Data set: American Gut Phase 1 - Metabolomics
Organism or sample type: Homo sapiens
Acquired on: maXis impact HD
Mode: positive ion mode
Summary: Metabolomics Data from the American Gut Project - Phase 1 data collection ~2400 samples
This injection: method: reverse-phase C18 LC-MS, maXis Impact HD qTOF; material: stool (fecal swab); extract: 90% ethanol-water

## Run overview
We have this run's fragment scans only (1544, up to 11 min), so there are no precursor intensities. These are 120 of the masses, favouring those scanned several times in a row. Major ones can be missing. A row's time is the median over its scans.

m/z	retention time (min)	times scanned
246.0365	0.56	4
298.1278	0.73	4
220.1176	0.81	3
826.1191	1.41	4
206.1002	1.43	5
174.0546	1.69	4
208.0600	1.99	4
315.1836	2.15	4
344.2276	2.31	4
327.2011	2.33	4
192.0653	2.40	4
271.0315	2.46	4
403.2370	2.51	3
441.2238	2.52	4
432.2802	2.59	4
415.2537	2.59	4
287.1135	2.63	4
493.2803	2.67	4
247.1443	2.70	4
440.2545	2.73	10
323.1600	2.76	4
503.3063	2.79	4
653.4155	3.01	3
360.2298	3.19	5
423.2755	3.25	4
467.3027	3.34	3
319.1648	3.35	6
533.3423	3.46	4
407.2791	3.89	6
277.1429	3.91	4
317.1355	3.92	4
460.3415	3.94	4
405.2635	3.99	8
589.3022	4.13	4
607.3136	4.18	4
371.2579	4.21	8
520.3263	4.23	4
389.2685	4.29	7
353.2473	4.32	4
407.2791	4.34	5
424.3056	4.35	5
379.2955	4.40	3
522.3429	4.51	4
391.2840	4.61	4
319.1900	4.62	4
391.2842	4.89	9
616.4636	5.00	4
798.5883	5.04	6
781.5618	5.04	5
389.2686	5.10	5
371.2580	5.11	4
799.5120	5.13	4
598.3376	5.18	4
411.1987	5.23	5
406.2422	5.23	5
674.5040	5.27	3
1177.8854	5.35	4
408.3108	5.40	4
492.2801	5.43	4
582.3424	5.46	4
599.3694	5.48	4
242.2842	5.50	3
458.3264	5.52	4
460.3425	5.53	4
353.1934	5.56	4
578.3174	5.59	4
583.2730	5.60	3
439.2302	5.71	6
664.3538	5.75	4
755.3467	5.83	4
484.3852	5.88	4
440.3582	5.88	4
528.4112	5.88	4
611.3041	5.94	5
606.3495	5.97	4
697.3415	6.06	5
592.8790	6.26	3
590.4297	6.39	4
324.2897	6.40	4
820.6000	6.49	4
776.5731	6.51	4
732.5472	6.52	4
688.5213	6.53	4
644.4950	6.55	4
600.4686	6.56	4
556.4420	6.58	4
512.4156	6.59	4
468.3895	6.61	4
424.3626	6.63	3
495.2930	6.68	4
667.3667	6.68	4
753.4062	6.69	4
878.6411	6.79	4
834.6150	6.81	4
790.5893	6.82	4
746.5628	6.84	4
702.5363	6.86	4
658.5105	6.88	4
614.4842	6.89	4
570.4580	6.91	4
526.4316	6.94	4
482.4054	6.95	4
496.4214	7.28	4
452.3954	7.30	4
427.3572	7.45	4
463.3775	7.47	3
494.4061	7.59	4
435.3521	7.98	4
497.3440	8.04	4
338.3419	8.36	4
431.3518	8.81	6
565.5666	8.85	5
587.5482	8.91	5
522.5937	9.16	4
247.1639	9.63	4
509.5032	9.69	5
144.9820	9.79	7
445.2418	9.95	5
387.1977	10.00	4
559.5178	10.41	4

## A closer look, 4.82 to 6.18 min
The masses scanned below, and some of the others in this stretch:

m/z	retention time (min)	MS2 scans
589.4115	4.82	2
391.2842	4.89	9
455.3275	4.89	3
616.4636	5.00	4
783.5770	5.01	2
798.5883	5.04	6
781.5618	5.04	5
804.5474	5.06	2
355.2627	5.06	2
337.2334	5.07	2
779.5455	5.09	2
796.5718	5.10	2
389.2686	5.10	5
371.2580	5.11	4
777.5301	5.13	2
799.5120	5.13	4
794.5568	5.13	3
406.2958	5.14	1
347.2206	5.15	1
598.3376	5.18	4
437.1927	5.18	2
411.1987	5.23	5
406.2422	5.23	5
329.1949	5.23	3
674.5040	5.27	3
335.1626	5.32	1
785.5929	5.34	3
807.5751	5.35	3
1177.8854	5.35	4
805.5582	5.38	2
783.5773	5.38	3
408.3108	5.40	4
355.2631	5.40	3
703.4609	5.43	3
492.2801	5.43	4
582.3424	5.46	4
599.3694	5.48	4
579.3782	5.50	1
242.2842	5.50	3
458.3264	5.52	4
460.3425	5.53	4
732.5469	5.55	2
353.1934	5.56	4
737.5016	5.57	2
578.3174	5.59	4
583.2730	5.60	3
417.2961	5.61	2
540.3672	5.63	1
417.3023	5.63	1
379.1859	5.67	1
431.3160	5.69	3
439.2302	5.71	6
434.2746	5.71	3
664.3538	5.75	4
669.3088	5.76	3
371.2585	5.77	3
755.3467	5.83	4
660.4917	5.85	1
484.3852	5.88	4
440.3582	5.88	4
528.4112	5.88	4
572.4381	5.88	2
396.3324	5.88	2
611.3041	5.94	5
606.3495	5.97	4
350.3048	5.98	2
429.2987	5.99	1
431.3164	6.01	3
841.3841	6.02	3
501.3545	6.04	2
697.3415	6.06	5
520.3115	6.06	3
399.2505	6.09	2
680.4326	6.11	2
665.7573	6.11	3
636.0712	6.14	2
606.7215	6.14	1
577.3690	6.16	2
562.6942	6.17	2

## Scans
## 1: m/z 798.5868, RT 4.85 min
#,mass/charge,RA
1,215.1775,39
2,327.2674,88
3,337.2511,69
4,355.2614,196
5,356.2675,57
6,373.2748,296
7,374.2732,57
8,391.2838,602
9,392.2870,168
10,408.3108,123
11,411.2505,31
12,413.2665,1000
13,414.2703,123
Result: Composition C48H80NO8+; not identified further. This ion alone may not settle the call. (p = 0.92).
Peak assignments:
- 413.2665 C26H37O4+
- 408.3108 C24H42NO4+
- 391.2838 C24H39O4+
- 373.2748 C24H37O3+
- 355.2614 C24H35O2+
- 337.2511 C24H33O+
- 327.2674 C23H35O+

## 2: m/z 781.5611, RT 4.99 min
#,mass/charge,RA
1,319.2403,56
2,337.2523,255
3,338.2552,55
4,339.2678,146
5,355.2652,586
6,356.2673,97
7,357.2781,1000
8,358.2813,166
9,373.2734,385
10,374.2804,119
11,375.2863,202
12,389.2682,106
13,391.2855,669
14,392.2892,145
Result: Composition C48H77O8+; not identified further. (p = 1.00). Class: Steroids and steroid derivatives.
Peak assignments:
- 391.2855 C24H39O4+
- 389.2682 C24H37O4+
- 374.2804 C24H38O3+•
- 373.2734 C24H37O3+
- 357.2781 C24H37O2+
- 355.2652 C24H35O2+
- 339.2678 C24H35O+
- 337.2523 C24H33O+
- 319.2403 C24H31+

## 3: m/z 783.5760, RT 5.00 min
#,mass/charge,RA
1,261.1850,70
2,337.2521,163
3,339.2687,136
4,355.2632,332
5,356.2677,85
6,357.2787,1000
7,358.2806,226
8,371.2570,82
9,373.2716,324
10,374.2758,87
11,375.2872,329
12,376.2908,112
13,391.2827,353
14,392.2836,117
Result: Tentatively CC(CCC(=O)O)C1CCC2C3C(O)CC4CC(OC(=O)CCC(C)C5CCC6C7C(O)CC8CC(O)CCC8(C)C7CC(O)C56C)CCC4(C)C3CCC12C or a related isomer (C48H78O8, [M+H]+). (p = 0.51).
Peak assignments:
- 391.2827 C24H39O4+
- 375.2872 C24H39O3+
- 373.2716 C24H37O3+
- 371.2570 C24H35O3+
- 357.2787 C24H37O2+
- 355.2632 C24H35O2+
- 339.2687 C24H35O+
- 337.2521 C24H33O+
- 261.1850 C17H25O2+
Chance of each structure for C48H78O8 [M+H]+:
- 38% CC(CCC(=O)O)C1CCC2C3C(O)CC4CC(OC(=O)CCC(C)C5CCC6C7C(O)CC8CC(O)CCC8(C)C7CC(O)C56C)CCC4(C)C3CCC12C
- 10% CC(CCC(=O)OC1CCC2(C)C(C1)CC(O)C1C2CC(O)C2(C)C(C(C)CCC(=O)O)CCC12)C1CCC2C3CCC4CC(O)CCC4(C)C3CC(O)C12C
- 7% CC(CCC(=O)OC1CCC2(C)C(C1)CC(O)C1C2CC(O)C2(C)C(C(C)CCC(=O)O)CCC12)C1CCC2C3C(O)CC4CC(O)CCC4(C)C3CCC12C
- 45% none of these

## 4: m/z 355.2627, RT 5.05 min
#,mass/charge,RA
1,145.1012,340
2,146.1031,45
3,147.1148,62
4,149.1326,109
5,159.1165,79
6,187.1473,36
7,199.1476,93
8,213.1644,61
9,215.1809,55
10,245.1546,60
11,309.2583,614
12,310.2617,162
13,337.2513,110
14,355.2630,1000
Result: Composition C24H35O2+; not identified further. May be an in-source fragment. (p = 1.00).
Peak assignments:
- 355.2630 C24H35O2+ (precursor)
- 337.2513 C24H33O+
- 309.2583 C23H33+
- 245.1546 C16H21O2+
- 213.1644 C16H21+
- 199.1476 C15H19+
- 187.1473 C14H19+
- 159.1165 C12H15+
- 149.1326 C11H17+
- 145.1012 C11H13+

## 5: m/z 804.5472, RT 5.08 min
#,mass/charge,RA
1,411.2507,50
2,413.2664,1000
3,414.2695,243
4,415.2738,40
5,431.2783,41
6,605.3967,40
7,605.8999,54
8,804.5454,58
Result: Composition C48H76NaO8+; not identified further. The selected precursor is its M+1 isotope peak. (p = 0.95)

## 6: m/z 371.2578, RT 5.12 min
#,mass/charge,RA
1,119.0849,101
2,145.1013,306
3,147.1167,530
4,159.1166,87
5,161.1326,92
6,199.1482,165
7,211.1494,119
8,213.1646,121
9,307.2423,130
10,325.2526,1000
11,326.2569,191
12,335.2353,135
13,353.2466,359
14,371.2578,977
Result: Composition C24H35O3+; not identified further. May be an in-source fragment. (p = 1.00).
Peak assignments:
- 371.2578 C24H35O3+ (precursor)
- 353.2466 C24H33O2+
- 335.2353 C24H31O+
- 325.2526 C23H33O+
- 307.2423 C23H31+
- 213.1646 C16H21+
- 211.1494 C16H19+
- 199.1482 C15H19+
- 161.1326 C12H17+
- 159.1166 C12H15+
- 147.1167 C11H15+
- 145.1013 C11H13+
- 119.0849 C9H11+

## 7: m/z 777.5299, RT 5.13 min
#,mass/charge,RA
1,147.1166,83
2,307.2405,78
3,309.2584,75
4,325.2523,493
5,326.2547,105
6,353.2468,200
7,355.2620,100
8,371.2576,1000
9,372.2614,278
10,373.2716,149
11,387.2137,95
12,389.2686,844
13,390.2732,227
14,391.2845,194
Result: Composition C48H73O8+; not identified further. (p = 1.00).
Peak assignments:
- 391.2845 C24H39O4+
- 389.2686 C24H37O4+
- 373.2716 C24H37O3+
- 371.2576 C24H35O3+
- 355.2620 C24H35O2+
- 353.2468 C24H33O2+
- 325.2523 C23H33O+
- 309.2584 C23H33+
- 307.2405 C23H31+
- 147.1166 C11H15+

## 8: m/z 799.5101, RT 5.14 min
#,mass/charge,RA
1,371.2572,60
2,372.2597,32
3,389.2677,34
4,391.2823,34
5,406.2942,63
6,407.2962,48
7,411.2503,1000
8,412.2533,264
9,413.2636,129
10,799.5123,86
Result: Composition C48H72NaO8+; not identified further. (p = 1.00).
Peak assignments:
- 799.5123 C48H72NaO8+ (precursor)
- 411.2503 C24H36NaO4+
- 407.2962 C28H39O2+

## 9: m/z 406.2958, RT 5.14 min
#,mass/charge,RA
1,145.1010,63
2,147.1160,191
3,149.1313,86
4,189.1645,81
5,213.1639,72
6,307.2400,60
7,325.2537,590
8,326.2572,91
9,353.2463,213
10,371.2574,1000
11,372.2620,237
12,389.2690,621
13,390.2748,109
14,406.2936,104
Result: Composition C24H40NO4+; not identified further. (p = 1.00). Class: Steroids and steroid derivatives.
Peak assignments:
- 406.2936 C24H40NO4+ (precursor)
- 389.2690 C24H37O4+
- 371.2574 C24H35O3+
- 353.2463 C24H33O2+
- 325.2537 C23H33O+
- 213.1639 C16H21+
- 189.1645 C14H21+
- 147.1160 C11H15+
- 145.1010 C11H13+

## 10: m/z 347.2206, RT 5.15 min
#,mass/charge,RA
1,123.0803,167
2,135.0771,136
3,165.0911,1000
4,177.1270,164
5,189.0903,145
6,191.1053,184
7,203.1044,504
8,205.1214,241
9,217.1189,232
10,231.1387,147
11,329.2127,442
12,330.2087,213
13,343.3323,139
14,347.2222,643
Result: Ion C21H31O4+, likely [M+H]+ of C21H30O4; structure open. (p = 0.78).
Peak assignments:
- 347.2222 C21H31O4+ (precursor)
- 329.2127 C21H29O3+
- 231.1387 C15H19O2+
- 205.1214 C13H17O2+
- 189.0903 C12H13O2+
- 177.1270 C12H17O+
- 165.0911 C10H13O2+
- 123.0803 C8H11O+
Chance of each structure for C21H30O4 [M+H]+:
- 15% CCOC(=O)C(C)=CCCC1(C)CCc2c(C)c(O)c(C)c(C)c2O1
- 14% 7'-carboxy-alpha-tocotrienol, CC(=CCCC1(C)CCc2c(C)c(O)c(C)c(C)c2O1)CCC(=O)O
- 71% none of these

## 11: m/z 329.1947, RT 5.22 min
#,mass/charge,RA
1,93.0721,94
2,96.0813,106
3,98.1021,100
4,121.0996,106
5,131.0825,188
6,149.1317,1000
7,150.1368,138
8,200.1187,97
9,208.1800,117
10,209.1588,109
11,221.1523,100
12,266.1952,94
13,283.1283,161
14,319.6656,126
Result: Composition C17H29O6+; not identified further. A better scan would help confirm this.

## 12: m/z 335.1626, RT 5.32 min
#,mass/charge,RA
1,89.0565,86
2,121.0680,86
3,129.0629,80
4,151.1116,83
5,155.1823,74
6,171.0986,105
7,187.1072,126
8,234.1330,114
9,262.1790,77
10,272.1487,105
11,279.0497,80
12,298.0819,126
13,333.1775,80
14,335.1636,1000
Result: Tentative composition C20H24NaO3+. This ion alone may not settle the call.

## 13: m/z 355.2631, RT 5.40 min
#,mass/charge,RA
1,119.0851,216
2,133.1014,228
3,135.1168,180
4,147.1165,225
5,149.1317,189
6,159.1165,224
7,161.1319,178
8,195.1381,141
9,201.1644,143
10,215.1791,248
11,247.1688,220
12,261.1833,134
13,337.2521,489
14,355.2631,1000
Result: Composition C24H35O2+; not identified further. (p = 1.00).
Peak assignments:
- 355.2631 C24H35O2+ (precursor)
- 337.2521 C24H33O+
- 247.1688 C16H23O2+
- 215.1791 C16H23+
- 201.1644 C15H21+
- 195.1381 C12H19O2+
- 161.1319 C12H17+
- 159.1165 C12H15+
- 149.1317 C11H17+
- 147.1165 C11H15+
- 135.1168 C10H15+
- 133.1014 C10H13+
- 119.0851 C9H11+

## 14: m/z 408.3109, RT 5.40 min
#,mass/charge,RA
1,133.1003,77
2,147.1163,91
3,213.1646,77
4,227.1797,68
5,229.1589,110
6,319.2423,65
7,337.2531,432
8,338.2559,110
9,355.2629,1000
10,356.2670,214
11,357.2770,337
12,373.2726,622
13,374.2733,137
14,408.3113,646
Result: Tentatively 7alpha-hydroxy-3-oxo-5beta-cholan-24-oate, CC(CCC(=O)O)C1CCC2C3C(O)CC4CC(=O)CCC4(C)C3CCC12C or a related isomer (C24H38O4, [M+NH4]+). (p = 0.68).
Peak assignments:
- 408.3113 C24H42NO4+ (precursor)
- 373.2726 C24H37O3+
- 355.2629 C24H35O2+
- 337.2531 C24H33O+
- 319.2423 C24H31+
- 213.1646 C16H21+
- 147.1163 C11H15+
- 133.1003 C10H13+
Chance of each structure for C24H38O4 [M+NH4]+:
- 41% 7alpha-hydroxy-3-oxo-5beta-cholan-24-oate, CC(CCC(=O)O)C1CCC2C3C(O)CC4CC(=O)CCC4(C)C3CCC12C
- 24% 12alpha-hydroxy-3-oxo-5beta-cholan-24-oate, CC(CCC(=O)O)C1CCC2C3CCC4CC(=O)CCC4(C)C3CC(O)C12C
- 6% 3beta-Hydroxy-11-oxo-5beta-cholan-24-oic Acid, CC(CCC(=O)O)C1CCC2C3CCC4CC(O)CCC4(C)C3C(=O)CC12C
- 5% CC(CCC(=O)O)C1CCC2C3CC(=O)C4CC(O)CCC4(C)C3CCC12C
- 24% none of these

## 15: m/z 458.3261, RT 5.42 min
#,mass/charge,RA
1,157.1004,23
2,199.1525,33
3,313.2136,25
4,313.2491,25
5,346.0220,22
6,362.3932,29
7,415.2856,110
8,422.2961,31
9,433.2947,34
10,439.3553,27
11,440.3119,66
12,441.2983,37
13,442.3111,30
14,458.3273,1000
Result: Composition C28H44NO4+; not identified further. A better scan would help confirm this.

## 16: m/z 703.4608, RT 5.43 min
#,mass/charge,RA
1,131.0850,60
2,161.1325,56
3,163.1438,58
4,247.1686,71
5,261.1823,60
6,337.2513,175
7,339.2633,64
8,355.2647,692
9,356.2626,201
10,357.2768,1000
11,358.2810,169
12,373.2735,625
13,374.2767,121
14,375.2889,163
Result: By mass alone: 163.1438 C7H19N2O2+, 161.1325 C12H17+, 131.0850 C10H11+.

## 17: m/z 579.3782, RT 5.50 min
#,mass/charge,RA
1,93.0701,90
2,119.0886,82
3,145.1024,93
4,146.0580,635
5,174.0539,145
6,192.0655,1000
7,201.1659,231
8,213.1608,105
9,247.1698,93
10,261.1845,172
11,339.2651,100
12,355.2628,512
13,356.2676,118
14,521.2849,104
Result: Tentative composition C35H51N2O5+. (p = 0.61).
Peak assignments:
- 355.2628 C24H35O2+
- 339.2651 C19H35N2O3+
- 261.1845 C17H25O2+
- 247.1698 C16H23O2+
- 213.1608 C11H21N2O2+
- 192.0655 C10H10NO3+
- 93.0701 C7H9+

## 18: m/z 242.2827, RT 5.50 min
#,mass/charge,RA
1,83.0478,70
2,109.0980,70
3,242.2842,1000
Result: Tentative composition C16H36N+. A better scan would help confirm this.

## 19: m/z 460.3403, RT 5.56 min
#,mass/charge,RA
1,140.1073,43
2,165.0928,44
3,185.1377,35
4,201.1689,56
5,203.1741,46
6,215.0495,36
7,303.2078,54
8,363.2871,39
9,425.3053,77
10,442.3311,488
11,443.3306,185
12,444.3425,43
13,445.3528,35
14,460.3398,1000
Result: Ion C28H46NO4+, likely [M+H]+ of C28H45NO4; structure open. A better scan would help confirm this. (p = 0.76).
Peak assignments:
- 460.3398 C28H46NO4+ (precursor)
- 442.3311 C28H44NO3+
- 425.3053 C28H41O3+
- 140.1073 C8H14NO+

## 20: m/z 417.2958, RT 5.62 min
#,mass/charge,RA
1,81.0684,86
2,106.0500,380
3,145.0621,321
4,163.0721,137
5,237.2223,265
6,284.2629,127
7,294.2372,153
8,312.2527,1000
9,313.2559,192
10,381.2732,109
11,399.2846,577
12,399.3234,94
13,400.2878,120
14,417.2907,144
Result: Tentative composition C21H41N2O6+. A better scan would help confirm this. (p = 0.82).
Peak assignments:
- 399.2846 C21H39N2O5+
- 381.2732 C21H37N2O4+
- 312.2527 C18H34NO3+
- 237.2223 C16H29O+
- 163.0721 C5H11N2O4+
- 106.0500 C3H8NO3+

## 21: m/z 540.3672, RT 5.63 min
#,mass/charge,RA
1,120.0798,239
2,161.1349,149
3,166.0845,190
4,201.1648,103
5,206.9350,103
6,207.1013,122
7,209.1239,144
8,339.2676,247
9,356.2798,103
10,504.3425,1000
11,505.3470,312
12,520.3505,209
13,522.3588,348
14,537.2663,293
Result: Composition C33H50NO5+; not identified further.

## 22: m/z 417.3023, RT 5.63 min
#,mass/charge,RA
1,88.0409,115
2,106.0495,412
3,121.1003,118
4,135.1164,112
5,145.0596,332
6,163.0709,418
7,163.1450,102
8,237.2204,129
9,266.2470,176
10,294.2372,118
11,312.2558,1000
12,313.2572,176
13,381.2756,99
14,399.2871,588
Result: By mass alone: 135.1164 C10H15+, 106.0495 C3H8NO3+.

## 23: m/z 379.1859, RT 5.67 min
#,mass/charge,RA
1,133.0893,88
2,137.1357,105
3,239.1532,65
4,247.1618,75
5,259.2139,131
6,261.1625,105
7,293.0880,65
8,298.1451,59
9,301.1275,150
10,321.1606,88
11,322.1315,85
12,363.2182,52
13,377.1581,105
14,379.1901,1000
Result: Tentative composition C22H28NaO4+. A better scan would help confirm this.

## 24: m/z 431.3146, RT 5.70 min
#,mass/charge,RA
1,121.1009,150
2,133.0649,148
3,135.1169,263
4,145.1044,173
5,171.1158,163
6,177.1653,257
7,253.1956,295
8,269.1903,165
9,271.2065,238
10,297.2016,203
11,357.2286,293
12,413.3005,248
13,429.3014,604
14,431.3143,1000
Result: By mass alone: 135.1169 C10H15+, 121.1009 C9H13+.

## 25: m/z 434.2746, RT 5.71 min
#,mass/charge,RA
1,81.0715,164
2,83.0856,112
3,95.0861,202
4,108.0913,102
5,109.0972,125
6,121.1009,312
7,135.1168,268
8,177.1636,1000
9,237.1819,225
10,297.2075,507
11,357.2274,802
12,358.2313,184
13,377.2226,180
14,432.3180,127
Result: Ion C21H40NO8+, likely [M+NH4]+ of C21H36O8; structure open. (p = 0.94). Class: Carboxylic acids and derivatives.
Peak assignments:
- 357.2274 C19H33O6+
- 297.2075 C17H29O4+
- 177.1636 C13H21+
- 135.1168 C10H15+
- 121.1009 C9H13+
- 95.0861 C7H11+
- 83.0856 C6H11+
Chance of each structure for C21H36O8 [M+NH4]+:
- 7% [7-acetyloxy-4,4-bis(3-acetyloxypropyl)heptyl] acetate, CC(=O)OCCCC(CCCOC(C)=O)(CCCOC(C)=O)CCCOC(C)=O
- 5% [(2S,3S,4R)-2,3,4-triacetyloxytridecyl] acetate, CCCCCCCCCC(OC(C)=O)C(OC(C)=O)C(COC(C)=O)OC(C)=O
- 88% none of these

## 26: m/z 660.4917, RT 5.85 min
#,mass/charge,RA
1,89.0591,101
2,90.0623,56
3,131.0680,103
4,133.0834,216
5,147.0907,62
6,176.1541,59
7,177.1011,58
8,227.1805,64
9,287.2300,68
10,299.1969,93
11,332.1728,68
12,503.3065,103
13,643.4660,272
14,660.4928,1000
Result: Tentative composition C32H70NO12+. A better scan would help confirm this.

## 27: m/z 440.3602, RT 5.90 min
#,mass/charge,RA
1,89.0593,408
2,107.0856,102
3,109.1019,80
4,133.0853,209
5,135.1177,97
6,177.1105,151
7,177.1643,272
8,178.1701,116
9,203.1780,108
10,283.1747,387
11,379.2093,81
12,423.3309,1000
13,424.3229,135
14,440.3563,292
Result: Ion C22H50NO7+, likely [M+NH4]+ of C22H46O7; structure open. (p = 0.93).
Peak assignments:
- 440.3563 C22H50NO7+ (precursor)
- 423.3309 C22H47O7+
- 283.1747 C12H27O7+
- 177.1643 C13H21+
- 135.1177 C10H15+
- 133.0853 C6H13O3+
- 109.1019 C8H13+
- 107.0856 C8H11+
- 89.0593 C4H9O2+
Chance of each structure for C22H46O7 [M+NH4]+:
- 48% CCCCCCCCCCOCCOCCOCCOCCOCCOCCO
- 5% CC(C)CCCCCCCOCCOCCOCCOCCOCCOCCO
- 5% CCCCCC(CCC)COCCOCCOCCOCCOCCOCCO
- 42% none of these

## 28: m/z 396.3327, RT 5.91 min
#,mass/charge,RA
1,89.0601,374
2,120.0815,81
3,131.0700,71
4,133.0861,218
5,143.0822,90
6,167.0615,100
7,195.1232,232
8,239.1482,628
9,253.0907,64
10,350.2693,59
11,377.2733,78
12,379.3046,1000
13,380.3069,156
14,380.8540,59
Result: Ion C20H46NO6+, likely [M+NH4]+ of C20H42O6; structure open. (p = 0.94).
Peak assignments:
- 379.3046 C20H43O6+
- 239.1482 C10H23O6+
- 195.1232 C8H19O5+
- 133.0861 C6H13O3+
- 131.0700 C6H11O3+
- 89.0601 C4H9O2+
Chance of each structure for C20H42O6 [M+NH4]+:
- 35% 2-[2-[2-[2-(2-decoxyethoxy)ethoxy]ethoxy]ethoxy]ethanol, CCCCCCCCCCOCCOCCOCCOCCOCCO
- 11% CC(C)CCCCCCCOCCOCCOCCOCCOCCO
- 5% CCCCCCC(C)CCOCCOCCOCCOCCOCCO
- 5% CCCCC(C)CCCCOCCOCCOCCOCCOCCO
- 5% CCCCCCCC(C)COCCOCCOCCOCCOCCO
- 39% none of these

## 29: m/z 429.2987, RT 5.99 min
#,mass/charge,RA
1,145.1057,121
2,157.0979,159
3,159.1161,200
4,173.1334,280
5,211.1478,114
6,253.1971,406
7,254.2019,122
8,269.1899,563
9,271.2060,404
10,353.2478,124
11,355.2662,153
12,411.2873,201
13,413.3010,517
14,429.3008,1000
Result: Composition C27H41O4+; not identified further. A better scan would help confirm this.

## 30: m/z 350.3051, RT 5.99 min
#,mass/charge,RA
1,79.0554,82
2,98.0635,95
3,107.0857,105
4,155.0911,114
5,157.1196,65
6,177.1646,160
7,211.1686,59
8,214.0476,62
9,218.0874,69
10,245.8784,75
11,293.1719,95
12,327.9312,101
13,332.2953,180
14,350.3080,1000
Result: Composition C22H40NO2+; not identified further.

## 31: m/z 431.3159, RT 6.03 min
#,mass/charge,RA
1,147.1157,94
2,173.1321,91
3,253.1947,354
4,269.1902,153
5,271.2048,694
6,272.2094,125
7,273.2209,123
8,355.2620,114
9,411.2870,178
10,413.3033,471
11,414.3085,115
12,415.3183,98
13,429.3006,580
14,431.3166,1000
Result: Composition C27H43O4+; not identified further. (p = 1.00).
Peak assignments:
- 431.3166 C27H43O4+ (precursor)
- 413.3033 C27H41O3+
- 355.2620 C24H35O2+
- 273.2209 C19H29O+
- 271.2048 C19H27O+
- 269.1902 C19H25O+
- 253.1947 C19H25+
- 173.1321 C13H17+

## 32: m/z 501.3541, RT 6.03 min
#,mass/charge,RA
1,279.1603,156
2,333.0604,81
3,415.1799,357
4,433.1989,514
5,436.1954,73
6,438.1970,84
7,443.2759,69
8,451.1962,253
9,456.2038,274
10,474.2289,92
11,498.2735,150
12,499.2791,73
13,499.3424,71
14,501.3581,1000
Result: Composition C29H50NaO5+; not identified further. This ion alone may not settle the call. Much of the strong signal is not assigned to this ion.

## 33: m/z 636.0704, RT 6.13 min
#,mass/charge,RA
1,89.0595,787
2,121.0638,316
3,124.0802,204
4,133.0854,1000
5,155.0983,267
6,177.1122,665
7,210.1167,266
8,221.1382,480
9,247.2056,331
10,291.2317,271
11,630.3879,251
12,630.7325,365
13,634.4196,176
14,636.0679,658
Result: By mass alone: 89.0595 C4H9O2+. Commonly read as 89.0595 (polyethylene glycol unit), though other structures fit.

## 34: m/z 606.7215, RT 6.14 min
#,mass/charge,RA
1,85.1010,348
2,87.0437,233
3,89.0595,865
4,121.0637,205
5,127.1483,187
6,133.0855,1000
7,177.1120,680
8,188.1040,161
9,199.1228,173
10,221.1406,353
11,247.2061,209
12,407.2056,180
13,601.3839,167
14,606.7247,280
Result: By mass alone: 127.1483 C9H19+, 89.0595 C4H9O2+, 87.0437 C4H7O2+, 85.1010 C6H13+. Commonly read as 89.0595 (polyethylene glycol unit), though other structures fit.

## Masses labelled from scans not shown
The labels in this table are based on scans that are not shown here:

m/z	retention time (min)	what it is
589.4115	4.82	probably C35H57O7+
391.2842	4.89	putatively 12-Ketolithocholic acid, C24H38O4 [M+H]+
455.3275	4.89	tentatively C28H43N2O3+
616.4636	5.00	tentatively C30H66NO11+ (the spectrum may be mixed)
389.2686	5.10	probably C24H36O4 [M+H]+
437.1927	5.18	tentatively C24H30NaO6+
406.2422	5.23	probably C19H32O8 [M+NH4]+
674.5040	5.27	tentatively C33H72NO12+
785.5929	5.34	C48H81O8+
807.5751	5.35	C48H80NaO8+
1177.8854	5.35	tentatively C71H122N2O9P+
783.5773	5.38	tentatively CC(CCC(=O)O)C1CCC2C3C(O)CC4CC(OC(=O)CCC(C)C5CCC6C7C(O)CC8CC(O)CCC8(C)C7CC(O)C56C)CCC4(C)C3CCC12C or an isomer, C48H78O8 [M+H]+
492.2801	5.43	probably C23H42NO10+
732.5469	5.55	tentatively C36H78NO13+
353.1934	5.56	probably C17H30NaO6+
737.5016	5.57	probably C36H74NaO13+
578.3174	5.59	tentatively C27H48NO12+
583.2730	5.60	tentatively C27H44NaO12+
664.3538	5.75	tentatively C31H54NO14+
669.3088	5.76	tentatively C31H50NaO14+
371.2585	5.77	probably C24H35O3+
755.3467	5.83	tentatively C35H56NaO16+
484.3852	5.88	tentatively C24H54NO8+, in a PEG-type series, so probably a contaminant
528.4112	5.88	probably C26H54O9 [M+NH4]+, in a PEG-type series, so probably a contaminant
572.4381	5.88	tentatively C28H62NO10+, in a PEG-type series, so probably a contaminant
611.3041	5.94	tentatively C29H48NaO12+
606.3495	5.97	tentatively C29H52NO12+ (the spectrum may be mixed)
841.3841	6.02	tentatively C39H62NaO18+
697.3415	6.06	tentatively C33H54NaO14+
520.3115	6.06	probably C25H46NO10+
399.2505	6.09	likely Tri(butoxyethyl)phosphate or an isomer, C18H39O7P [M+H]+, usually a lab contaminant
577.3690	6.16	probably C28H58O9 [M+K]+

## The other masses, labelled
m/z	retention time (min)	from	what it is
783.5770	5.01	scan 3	tentatively CC(CCC(=O)O)C1CCC2C3C(O)CC4CC(OC(=O)CCC(C)C5CCC6C7C(O)CC8CC(O)CCC8(C)C7CC(O)C56C)CCC4(C)C3CCC12C or an isomer, C48H78O8 [M+H]+
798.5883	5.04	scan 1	probably C48H80NO8+
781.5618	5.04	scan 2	C48H77O8+
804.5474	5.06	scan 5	perhaps an isotope peak of C48H76NaO8+
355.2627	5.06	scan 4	C24H35O2+
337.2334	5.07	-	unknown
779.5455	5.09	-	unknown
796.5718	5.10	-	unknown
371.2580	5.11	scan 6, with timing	probably [M+H-H2O]+ of the molecule that gives 389.2686 (C24H36O4)
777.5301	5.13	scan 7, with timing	probably [2M+H]+ of the molecule that gives 389.2686 (C24H36O4)
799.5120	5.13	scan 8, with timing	probably [2M+Na]+ of the molecule that gives 389.2686 (C24H36O4)
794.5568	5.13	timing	probably [2M+NH4]+ of the molecule that gives 389.2686 (C24H36O4)
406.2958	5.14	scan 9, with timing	probably [M+NH4]+ of the molecule that gives 389.2686 (C24H36O4)
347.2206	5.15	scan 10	probably C21H30O4 [M+H]+
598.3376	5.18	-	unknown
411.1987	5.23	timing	probably [M+Na]+ of the molecule that gives 406.2422 (C19H32O8)
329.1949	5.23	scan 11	probably C17H29O6+
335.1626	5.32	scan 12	tentatively C20H24NaO3+
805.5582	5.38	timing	probably [M+Na]+ of the molecule that gives 783.5773 (C48H78O8)
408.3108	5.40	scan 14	tentatively 7alpha-hydroxy-3-oxo-5beta-cholan-24-oate or an isomer, C24H38O4 [M+NH4]+
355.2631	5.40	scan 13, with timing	probably [M+H-2H2O]+ of the molecule that gives 408.3108 (tentatively 7alpha-hydroxy-3-oxo-5beta-cholan-24-oate or an isomer)
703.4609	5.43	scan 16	unknown
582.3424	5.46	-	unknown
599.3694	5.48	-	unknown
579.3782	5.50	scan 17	tentatively C35H51N2O5+
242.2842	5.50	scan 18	tentatively C16H36N+
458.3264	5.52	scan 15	probably C28H44NO4+
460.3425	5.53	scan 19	probably C28H45NO4 [M+H]+
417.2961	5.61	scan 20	tentatively C21H41N2O6+
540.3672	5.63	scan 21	probably C33H50NO5+
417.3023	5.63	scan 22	unknown
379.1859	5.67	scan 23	tentatively C22H28NaO4+
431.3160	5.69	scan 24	unknown
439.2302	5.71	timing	probably [M+Na]+ of the molecule that gives 434.2746 (C21H36O8)
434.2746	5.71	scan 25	probably C21H36O8 [M+NH4]+
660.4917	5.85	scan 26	tentatively C32H70NO12+
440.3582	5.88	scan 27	probably C22H46O7 [M+NH4]+, in a PEG-type series, so probably a contaminant
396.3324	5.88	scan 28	probably C20H42O6 [M+NH4]+, in a PEG-type series, so probably a contaminant
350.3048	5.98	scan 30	probably C22H40NO2+
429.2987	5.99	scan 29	probably C27H41O4+
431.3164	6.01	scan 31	C27H43O4+
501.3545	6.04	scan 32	probably C29H50NaO5+ (the spectrum may be mixed)
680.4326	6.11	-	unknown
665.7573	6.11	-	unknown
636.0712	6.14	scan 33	unknown
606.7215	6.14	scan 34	unknown
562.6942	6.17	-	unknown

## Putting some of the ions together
- At 5.10 min, 6 masses probably come from one molecule, C24H36O4: 389.2686 [M+H]+, 406.2958 [M+NH4]+, 371.2580 [M+H-H2O]+, 777.5301 [2M+H]+, 799.5120 [2M+Na]+ and 794.5568 [2M+NH4]+.
- At 5.23 min, 2 masses probably come from one molecule, C19H32O8: 406.2422 [M+NH4]+ and 411.1987 [M+Na]+.
- At 5.38 min, 2 masses probably come from one molecule, tentatively CC(CCC(=O)O)C1CCC2C3C(O)CC4CC(OC(=O)CCC(C)C5CCC6C7C(O)CC8CC(O)CCC8(C)C7CC(O)C56C)CCC4(C)C3CCC12C or an isomer (C48H78O8): 783.5773 [M+H]+ and 805.5582 [M+Na]+.
- At 5.40 min, 2 masses probably come from one molecule, tentatively 7alpha-hydroxy-3-oxo-5beta-cholan-24-oate or an isomer (C24H38O4): 408.3108 [M+NH4]+ and 355.2631 [M+H-2H2O]+.
- At 5.71 min, 2 masses probably come from one molecule, C21H36O8: 434.2746 [M+NH4]+ and 439.2302 [M+Na]+.